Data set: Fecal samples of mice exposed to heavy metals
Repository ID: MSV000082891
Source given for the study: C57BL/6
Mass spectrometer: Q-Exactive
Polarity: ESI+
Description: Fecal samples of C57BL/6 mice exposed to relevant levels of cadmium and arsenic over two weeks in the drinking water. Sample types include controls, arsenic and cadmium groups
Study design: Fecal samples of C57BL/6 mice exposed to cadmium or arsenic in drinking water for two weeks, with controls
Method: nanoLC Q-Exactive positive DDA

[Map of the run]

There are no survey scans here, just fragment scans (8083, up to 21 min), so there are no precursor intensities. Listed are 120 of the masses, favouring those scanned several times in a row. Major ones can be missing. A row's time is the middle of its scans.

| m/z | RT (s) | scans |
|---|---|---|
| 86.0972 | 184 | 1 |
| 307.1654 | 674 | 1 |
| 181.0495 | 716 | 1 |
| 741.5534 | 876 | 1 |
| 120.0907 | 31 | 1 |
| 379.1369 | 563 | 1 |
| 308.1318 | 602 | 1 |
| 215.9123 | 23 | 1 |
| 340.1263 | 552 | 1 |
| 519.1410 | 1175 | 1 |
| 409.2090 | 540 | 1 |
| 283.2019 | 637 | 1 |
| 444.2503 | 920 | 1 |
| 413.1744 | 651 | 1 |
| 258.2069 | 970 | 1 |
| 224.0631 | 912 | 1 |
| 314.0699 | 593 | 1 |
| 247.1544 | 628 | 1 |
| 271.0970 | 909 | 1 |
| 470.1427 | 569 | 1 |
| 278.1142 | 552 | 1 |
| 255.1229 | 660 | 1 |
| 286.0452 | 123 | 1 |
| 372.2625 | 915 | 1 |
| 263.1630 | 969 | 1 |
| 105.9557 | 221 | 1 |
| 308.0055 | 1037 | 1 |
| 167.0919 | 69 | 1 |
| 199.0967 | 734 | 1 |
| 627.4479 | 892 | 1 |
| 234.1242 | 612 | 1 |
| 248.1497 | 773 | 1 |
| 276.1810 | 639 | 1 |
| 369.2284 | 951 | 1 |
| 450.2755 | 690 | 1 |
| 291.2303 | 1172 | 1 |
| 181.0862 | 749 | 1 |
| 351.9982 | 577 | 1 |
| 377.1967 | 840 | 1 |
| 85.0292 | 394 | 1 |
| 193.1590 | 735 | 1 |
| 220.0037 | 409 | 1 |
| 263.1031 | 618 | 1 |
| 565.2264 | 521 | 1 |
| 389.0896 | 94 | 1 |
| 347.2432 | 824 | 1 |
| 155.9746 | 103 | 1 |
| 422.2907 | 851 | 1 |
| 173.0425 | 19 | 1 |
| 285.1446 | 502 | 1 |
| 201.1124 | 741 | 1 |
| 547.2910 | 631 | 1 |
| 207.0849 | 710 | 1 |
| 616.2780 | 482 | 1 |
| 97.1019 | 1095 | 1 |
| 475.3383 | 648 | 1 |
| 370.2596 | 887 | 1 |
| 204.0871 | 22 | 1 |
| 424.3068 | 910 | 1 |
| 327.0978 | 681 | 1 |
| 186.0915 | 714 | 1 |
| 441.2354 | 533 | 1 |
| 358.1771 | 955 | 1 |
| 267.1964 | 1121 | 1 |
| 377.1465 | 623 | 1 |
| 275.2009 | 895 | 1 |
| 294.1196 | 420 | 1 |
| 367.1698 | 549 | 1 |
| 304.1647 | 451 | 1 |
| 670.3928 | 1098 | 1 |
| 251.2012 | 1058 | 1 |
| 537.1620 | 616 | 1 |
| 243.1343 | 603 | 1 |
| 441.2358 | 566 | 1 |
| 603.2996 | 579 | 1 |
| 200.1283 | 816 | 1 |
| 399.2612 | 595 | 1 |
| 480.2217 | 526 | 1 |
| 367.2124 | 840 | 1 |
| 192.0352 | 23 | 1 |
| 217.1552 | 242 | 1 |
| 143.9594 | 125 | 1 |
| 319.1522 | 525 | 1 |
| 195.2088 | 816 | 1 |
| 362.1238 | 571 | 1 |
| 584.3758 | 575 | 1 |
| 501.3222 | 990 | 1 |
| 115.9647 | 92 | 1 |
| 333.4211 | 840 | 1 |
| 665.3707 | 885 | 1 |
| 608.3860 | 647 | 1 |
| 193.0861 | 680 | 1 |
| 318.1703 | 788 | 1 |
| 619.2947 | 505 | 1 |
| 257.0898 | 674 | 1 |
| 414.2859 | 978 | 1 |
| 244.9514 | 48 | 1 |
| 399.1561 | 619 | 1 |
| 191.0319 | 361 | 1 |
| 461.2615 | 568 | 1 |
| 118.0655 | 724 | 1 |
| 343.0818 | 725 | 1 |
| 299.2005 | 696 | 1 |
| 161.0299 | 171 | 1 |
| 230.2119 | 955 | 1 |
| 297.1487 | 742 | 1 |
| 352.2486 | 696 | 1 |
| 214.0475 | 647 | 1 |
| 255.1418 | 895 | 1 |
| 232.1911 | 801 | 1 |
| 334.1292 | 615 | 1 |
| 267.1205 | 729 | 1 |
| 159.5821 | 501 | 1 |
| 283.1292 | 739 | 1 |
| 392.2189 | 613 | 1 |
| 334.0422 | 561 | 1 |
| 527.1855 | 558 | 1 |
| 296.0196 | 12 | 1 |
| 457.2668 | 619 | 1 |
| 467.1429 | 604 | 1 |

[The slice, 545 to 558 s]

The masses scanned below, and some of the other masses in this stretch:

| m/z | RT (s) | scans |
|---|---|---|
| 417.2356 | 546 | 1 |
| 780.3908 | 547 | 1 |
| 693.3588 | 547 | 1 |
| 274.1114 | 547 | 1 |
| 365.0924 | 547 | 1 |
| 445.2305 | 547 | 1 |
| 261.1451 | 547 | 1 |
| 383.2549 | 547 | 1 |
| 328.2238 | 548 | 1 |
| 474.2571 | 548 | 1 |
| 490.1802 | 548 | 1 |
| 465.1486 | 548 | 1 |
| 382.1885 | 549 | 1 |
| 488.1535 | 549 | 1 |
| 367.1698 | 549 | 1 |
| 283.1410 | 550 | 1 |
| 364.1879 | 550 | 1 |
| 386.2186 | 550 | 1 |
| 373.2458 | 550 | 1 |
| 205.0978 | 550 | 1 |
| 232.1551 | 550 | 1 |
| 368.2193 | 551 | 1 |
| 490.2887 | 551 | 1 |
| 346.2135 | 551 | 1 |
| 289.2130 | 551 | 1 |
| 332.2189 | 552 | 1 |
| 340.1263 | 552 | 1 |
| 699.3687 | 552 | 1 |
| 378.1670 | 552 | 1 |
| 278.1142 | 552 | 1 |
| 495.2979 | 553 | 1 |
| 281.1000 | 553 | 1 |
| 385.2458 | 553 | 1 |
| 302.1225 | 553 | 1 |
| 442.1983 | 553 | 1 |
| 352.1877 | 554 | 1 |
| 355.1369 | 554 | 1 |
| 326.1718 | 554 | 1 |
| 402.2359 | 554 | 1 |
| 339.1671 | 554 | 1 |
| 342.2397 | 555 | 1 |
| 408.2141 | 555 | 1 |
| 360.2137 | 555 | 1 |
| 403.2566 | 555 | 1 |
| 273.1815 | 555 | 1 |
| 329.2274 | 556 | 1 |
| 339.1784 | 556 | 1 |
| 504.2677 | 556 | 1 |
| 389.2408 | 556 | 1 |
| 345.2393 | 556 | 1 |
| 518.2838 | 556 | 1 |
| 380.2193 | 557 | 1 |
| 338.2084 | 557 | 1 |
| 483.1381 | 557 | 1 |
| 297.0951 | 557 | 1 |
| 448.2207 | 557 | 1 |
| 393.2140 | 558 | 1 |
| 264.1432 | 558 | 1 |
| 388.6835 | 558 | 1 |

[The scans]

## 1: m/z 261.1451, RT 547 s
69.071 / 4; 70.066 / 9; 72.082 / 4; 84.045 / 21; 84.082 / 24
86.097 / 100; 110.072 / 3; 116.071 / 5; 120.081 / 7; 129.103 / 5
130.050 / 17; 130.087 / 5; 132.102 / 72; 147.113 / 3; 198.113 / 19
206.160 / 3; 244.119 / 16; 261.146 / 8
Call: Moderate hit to gamma-Glutamylleucine, CC(C)CC(N=C(O)CCC(N)C(=O)O)C(=O)O; C11H20N2O5 as [M+H]+. The formula is firmer than the structure.

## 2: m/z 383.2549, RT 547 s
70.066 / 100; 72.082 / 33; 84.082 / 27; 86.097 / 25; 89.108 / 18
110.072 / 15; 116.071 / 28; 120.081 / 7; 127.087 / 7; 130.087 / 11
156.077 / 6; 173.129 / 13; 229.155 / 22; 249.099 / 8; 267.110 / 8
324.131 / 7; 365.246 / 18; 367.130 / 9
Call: Likely formula C20H34N2O5 ([M+H]+, ion C20H35N2O5+).

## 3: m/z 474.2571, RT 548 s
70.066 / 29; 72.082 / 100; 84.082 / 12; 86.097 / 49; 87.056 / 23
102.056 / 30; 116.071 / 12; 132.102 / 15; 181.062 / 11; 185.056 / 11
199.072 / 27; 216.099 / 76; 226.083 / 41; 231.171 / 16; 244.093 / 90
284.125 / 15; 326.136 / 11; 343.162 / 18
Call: Likely formula C20H35N5O8 ([M+H]+, ion C20H36N5O8+).

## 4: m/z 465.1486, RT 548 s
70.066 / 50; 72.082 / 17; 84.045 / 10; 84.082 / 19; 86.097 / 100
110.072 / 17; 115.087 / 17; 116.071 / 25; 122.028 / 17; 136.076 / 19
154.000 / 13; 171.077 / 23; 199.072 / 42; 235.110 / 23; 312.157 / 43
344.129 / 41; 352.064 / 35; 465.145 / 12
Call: Ion formula probably C17H29N4O7S2+.

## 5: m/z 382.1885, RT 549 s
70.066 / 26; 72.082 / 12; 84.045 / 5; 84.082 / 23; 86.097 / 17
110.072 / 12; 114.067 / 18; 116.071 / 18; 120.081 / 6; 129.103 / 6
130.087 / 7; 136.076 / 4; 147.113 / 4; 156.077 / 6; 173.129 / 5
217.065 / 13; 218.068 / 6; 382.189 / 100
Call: Tentative formulas, best first: C20H24N5O3+ 0.67. The first would be C20H23N5O3 as [M+H]+. Low-mass fragments fit 116.071 C5H10NO2+, 114.067 C4H8N3O+, 86.097 C5H12N+, 84.082 C5H10N+, 70.066 C4H8N+. Often a marker: 84.082 (lysine or pipecolate immonium), 70.066 (proline immonium); isomers are possible.

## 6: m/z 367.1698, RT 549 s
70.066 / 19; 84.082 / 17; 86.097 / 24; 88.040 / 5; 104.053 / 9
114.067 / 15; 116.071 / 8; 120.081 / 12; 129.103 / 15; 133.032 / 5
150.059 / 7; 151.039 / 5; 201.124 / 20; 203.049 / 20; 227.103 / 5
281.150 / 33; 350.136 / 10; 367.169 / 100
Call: Tentative formulas, best first: C18H27N2O4S+ 0.48. Low-mass fragments fit 129.103 C6H13N2O+, 114.067 C4H8N3O+, 86.097 C5H12N+, 84.082 C5H10N+, 70.066 C4H8N+. Often a marker: 86.097 (leucine or isoleucine immonium), 84.082 (lysine or pipecolate immonium), 70.066 (proline immonium); isomers are possible.

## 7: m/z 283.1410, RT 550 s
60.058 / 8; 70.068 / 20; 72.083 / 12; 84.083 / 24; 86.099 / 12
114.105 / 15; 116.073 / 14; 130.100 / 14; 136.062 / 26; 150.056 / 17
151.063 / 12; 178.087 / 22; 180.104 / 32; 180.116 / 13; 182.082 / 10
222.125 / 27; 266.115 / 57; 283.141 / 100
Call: Ion formula probably C12H19N4O4+. Class: Carboxylic acids and derivatives.

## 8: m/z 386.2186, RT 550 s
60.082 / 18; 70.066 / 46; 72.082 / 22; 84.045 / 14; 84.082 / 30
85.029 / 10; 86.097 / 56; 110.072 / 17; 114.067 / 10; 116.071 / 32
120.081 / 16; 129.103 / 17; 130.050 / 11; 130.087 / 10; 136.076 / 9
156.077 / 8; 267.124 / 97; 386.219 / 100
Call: Ion formula probably C19H32NO7+.

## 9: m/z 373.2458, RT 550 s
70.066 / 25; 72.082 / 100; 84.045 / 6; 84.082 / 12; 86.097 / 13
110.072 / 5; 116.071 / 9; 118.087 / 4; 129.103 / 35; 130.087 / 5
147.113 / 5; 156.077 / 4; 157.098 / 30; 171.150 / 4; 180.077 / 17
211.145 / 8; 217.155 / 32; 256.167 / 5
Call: Likely formula C17H32N4O5 ([M+H]+, ion C17H33N4O5+).

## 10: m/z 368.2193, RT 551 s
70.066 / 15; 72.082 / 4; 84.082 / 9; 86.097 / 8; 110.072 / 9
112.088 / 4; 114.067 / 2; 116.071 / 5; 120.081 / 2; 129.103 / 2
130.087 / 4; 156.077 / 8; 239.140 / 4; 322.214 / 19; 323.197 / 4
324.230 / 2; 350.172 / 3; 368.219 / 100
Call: Ion formula probably C18H30N3O5+.

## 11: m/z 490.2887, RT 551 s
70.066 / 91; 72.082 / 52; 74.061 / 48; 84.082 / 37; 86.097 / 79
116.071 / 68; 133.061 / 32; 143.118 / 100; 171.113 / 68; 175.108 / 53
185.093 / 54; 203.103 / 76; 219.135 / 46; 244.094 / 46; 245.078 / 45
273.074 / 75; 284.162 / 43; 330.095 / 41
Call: Low-mass fragments fit 116.071 C5H10NO2+, 86.097 C5H12N+, 74.061 C3H8NO+, 72.082 C4H10N+, 70.066 C4H8N+. Often a marker: 86.097 (leucine or isoleucine immonium), 70.066 (proline immonium); isomers are possible.

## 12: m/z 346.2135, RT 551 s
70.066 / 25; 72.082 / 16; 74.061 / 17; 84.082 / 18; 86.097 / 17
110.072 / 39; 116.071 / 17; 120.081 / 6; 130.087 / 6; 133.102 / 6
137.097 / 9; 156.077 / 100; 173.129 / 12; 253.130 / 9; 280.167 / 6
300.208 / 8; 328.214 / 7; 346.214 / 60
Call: Likely formula C19H27N3O3 ([M+H]+, ion C19H28N3O3+).

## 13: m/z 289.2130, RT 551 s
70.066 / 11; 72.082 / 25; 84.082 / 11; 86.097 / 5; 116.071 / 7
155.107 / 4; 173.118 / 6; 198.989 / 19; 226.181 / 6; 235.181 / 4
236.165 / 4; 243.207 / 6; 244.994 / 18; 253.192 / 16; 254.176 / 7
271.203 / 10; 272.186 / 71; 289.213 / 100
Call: The ion is C14H29N2O4+.

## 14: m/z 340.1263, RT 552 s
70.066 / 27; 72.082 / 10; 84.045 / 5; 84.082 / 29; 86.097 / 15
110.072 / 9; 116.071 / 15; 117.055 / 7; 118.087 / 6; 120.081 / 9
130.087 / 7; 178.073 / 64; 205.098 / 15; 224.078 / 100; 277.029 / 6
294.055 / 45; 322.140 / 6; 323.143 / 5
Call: Likely formula C13H17N5O6 ([M+H]+, ion C13H18N5O6+).
Candidates for C13H17N5O6 [M+H]+, with the chance of each:
CC(Nc1nc2c(ncn2C2CC(O)C(CO)O2)c(=O)[nH]1)C(=O)O 0.34
other 0.66

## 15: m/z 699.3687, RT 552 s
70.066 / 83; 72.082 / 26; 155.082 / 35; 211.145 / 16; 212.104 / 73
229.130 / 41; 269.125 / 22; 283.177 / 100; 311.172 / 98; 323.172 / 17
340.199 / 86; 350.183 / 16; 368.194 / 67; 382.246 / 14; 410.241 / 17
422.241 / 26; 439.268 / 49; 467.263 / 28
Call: Likely formula C30H50N8O11 ([M+H]+, ion C30H51N8O11+).

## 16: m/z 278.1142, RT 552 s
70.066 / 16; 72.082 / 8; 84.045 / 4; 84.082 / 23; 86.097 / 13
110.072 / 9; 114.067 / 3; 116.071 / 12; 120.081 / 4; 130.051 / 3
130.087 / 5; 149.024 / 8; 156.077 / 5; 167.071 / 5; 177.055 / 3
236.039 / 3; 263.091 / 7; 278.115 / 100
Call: Likely formula C13H15N3O4 ([M+H]+, ion C13H16N3O4+).

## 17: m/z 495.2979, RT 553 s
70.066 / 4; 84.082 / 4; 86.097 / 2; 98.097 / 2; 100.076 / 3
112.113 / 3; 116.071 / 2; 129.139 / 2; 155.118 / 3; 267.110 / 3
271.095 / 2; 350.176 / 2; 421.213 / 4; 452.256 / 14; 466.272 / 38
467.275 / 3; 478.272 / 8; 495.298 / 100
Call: Likely formula C28H38N4O4 ([M+H]+, ion C28H39N4O4+).
Candidates for C28H38N4O4 [M+H]+, with the chance of each:
O=C1CC2NCCCNCCCCN(CCCN1)C(=O)CCc1ccc(O)c(c1)Oc1ccc2cc1 (in silico) 0.11
O=C1CC(c2ccc(O)cc2)NCCCNCCCCN(C(=O)C=Cc2ccc(O)cc2)CCCN1 0.04
O=C1CC2NCCCNCCCCN(CCCN1)C(=O)C(Cc1ccc(O)cc1)c1cc2ccc1O (in silico) 0.03
other 0.82

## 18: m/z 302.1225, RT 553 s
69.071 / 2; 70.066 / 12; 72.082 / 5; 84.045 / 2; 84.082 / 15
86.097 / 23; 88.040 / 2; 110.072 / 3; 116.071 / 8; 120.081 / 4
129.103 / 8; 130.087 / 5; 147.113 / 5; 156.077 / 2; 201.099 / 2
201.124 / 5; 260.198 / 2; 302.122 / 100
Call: Tentative formulas, best first: C17H20NO2S+ 0.09. Low-mass fragments fit 129.103 C6H13N2O+, 116.071 C5H10NO2+, 86.097 C5H12N+, 84.082 C5H10N+, 70.066 C4H8N+. Often a marker: 86.097 (leucine or isoleucine immonium), 84.082 (lysine or pipecolate immonium), 70.066 (proline immonium); isomers are possible.

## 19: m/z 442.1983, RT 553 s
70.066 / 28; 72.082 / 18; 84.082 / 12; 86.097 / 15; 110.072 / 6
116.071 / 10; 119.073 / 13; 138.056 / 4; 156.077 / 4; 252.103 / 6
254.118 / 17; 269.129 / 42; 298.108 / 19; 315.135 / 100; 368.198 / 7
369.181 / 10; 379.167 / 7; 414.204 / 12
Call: Likely formula C23H27N3O6 ([M+H]+, ion C23H28N3O6+).
Candidates for C23H27N3O6 [M+H]+, with the chance of each:
CC(C)C1NC(=O)C(N)Cc2ccc(O)c(c2)Oc2ccc(cc2)CC(C(=O)O)NC1=O (in silico) 0.17
CCCC1NC(=O)C(N)Cc2ccc(O)c(c2)Oc2ccc(cc2)CC(C(=O)O)NC1=O (in silico) 0.03
other 0.80

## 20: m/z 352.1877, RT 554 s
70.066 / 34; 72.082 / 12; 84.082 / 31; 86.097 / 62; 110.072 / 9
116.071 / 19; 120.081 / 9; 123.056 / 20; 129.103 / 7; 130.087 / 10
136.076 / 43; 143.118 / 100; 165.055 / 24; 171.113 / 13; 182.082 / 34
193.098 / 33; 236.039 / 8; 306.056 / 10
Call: Likely formula C17H25N3O5 ([M+H]+, ion C17H26N3O5+).
Candidates for C17H25N3O5 [M+H]+, with the chance of each:
Gly-Leu-Tyr, CC(C)CC(NC(=O)CN)C(=O)NC(Cc1ccc(O)cc1)C(=O)O 0.20
Gly-Ile-Tyr, CCC(C)C(NC(=O)CN)C(=O)NC(Cc1ccc(O)cc1)C(=O)O 0.12
other 0.68

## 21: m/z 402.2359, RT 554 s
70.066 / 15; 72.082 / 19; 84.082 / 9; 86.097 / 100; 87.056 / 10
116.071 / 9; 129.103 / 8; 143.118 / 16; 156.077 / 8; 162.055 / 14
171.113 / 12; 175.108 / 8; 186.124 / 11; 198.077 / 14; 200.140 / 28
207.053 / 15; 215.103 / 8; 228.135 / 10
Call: Likely formula C17H31N5O6 ([M+H]+, ion C17H32N5O6+).

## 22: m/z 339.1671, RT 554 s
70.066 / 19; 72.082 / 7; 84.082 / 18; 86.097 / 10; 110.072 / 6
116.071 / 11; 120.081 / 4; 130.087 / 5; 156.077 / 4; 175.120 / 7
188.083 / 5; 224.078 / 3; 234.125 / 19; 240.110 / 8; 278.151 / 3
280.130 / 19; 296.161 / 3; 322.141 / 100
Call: The ion is C15H23N4O5+.

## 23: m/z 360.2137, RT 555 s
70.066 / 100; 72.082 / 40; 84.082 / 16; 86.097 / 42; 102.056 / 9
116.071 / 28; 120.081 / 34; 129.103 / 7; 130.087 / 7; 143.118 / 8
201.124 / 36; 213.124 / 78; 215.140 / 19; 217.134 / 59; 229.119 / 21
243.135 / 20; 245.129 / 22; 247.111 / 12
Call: Likely formula C16H29N3O6 ([M+H]+, ion C16H30N3O6+).

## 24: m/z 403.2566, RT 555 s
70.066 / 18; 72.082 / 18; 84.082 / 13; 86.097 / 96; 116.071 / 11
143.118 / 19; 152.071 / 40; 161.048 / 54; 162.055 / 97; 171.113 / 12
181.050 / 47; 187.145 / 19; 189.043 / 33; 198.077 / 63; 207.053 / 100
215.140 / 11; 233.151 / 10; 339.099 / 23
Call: Likely formula C18H34N4O6 ([M+H]+, ion C18H35N4O6+).

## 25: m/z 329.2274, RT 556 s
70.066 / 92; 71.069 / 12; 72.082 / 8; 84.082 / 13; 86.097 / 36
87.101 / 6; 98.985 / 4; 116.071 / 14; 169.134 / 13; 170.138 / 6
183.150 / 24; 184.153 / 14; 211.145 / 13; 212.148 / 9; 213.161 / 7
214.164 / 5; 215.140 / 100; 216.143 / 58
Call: Low-mass fragments fit 116.071 C5H10NO2+, 86.097 C5H12N+, 84.082 C5H10N+, 72.082 C4H10N+, 70.066 C4H8N+. Often a marker: 86.097 (leucine or isoleucine immonium), 70.066 (proline immonium); isomers are possible.

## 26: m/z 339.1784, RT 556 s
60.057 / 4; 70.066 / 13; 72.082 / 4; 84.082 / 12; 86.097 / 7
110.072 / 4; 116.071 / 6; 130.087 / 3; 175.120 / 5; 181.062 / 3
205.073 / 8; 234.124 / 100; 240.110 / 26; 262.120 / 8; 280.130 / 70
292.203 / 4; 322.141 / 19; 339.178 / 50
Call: Low-mass fragments fit 116.071 C5H10NO2+, 86.097 C5H12N+, 84.082 C5H10N+, 70.066 C4H8N+.

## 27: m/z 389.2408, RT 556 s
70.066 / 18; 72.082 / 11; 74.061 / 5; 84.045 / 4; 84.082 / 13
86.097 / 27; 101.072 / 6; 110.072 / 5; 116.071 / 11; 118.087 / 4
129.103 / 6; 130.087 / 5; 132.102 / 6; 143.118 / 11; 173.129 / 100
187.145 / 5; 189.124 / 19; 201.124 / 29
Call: Likely formula C17H32N4O6 ([M+H]+, ion C17H33N4O6+).

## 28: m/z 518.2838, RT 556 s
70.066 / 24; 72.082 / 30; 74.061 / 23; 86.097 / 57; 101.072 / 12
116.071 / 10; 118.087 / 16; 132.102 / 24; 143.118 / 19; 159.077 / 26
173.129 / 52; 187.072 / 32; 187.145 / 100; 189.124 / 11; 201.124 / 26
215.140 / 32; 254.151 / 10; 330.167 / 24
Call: Likely formula C22H39N5O9 ([M+H]+, ion C22H40N5O9+).

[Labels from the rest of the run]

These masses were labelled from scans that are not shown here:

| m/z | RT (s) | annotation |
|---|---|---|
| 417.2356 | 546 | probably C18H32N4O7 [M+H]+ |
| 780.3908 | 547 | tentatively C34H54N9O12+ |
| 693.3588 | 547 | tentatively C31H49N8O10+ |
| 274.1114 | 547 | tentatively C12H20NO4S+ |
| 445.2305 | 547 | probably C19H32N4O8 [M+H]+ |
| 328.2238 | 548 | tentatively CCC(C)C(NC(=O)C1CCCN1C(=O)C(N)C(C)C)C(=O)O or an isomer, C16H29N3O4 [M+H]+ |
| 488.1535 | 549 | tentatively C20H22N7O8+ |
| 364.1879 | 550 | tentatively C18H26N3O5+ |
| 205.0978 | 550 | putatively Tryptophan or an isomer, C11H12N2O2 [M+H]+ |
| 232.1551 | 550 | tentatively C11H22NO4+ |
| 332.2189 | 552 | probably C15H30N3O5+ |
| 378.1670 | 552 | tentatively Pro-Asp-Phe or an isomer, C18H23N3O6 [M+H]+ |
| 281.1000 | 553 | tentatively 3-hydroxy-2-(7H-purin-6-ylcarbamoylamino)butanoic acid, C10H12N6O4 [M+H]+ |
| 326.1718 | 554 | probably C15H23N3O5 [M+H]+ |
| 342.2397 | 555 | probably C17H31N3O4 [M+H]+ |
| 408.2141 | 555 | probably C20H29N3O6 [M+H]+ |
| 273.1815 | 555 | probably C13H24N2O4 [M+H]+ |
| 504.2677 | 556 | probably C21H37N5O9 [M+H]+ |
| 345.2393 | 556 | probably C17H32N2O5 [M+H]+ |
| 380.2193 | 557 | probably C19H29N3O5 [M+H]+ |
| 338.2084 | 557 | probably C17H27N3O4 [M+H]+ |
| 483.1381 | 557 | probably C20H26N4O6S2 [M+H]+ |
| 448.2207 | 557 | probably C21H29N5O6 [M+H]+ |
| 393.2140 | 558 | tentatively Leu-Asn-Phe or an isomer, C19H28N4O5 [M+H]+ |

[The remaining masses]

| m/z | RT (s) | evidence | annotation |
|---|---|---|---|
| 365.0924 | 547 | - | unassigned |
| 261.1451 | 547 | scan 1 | tentatively gamma-Glutamylleucine or an isomer, C11H20N2O5 [M+H]+ |
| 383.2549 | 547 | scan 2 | probably C20H34N2O5 [M+H]+ |
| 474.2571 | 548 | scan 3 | probably C20H35N5O8 [M+H]+ |
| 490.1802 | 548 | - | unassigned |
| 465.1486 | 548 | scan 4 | tentatively C17H29N4O7S2+ |
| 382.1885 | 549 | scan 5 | unassigned |
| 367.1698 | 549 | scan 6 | unassigned |
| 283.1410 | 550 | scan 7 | tentatively C12H19N4O4+ |
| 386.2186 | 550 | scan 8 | tentatively C19H32NO7+ |
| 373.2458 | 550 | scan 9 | probably C17H32N4O5 [M+H]+ |
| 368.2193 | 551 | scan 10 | tentatively C18H30N3O5+ |
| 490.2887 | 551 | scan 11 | unassigned |
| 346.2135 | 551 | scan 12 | probably C19H27N3O3 [M+H]+ |
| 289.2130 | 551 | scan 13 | C14H29N2O4+ |
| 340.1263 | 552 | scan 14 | probably C13H17N5O6 [M+H]+ |
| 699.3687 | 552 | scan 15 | probably C30H50N8O11 [M+H]+ |
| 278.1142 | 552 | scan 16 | probably C13H15N3O4 [M+H]+ |
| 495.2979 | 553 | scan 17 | probably C28H38N4O4 [M+H]+ |
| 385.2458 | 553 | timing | probably [M+H-H2O]+ of the molecule that gives 403.2566 (C18H34N4O6) |
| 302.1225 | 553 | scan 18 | unassigned |
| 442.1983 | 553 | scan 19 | probably C23H27N3O6 [M+H]+ |
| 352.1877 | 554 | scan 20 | probably C17H25N3O5 [M+H]+ |
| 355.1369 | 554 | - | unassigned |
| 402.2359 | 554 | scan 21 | probably C17H31N5O6 [M+H]+ |
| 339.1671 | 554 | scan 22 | C15H23N4O5+ |
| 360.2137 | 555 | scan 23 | probably C16H29N3O6 [M+H]+ |
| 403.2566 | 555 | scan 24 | probably C18H34N4O6 [M+H]+ |
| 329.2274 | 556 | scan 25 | unassigned |
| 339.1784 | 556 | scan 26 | unassigned |
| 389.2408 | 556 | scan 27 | probably C17H32N4O6 [M+H]+ |
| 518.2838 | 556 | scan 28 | probably C22H39N5O9 [M+H]+ |
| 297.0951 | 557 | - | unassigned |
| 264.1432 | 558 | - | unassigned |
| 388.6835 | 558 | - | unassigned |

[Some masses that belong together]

- At 555 s, 2 masses probably come from one molecule, C18H34N4O6: 403.2566 [M+H]+ and 385.2458 [M+H-H2O]+.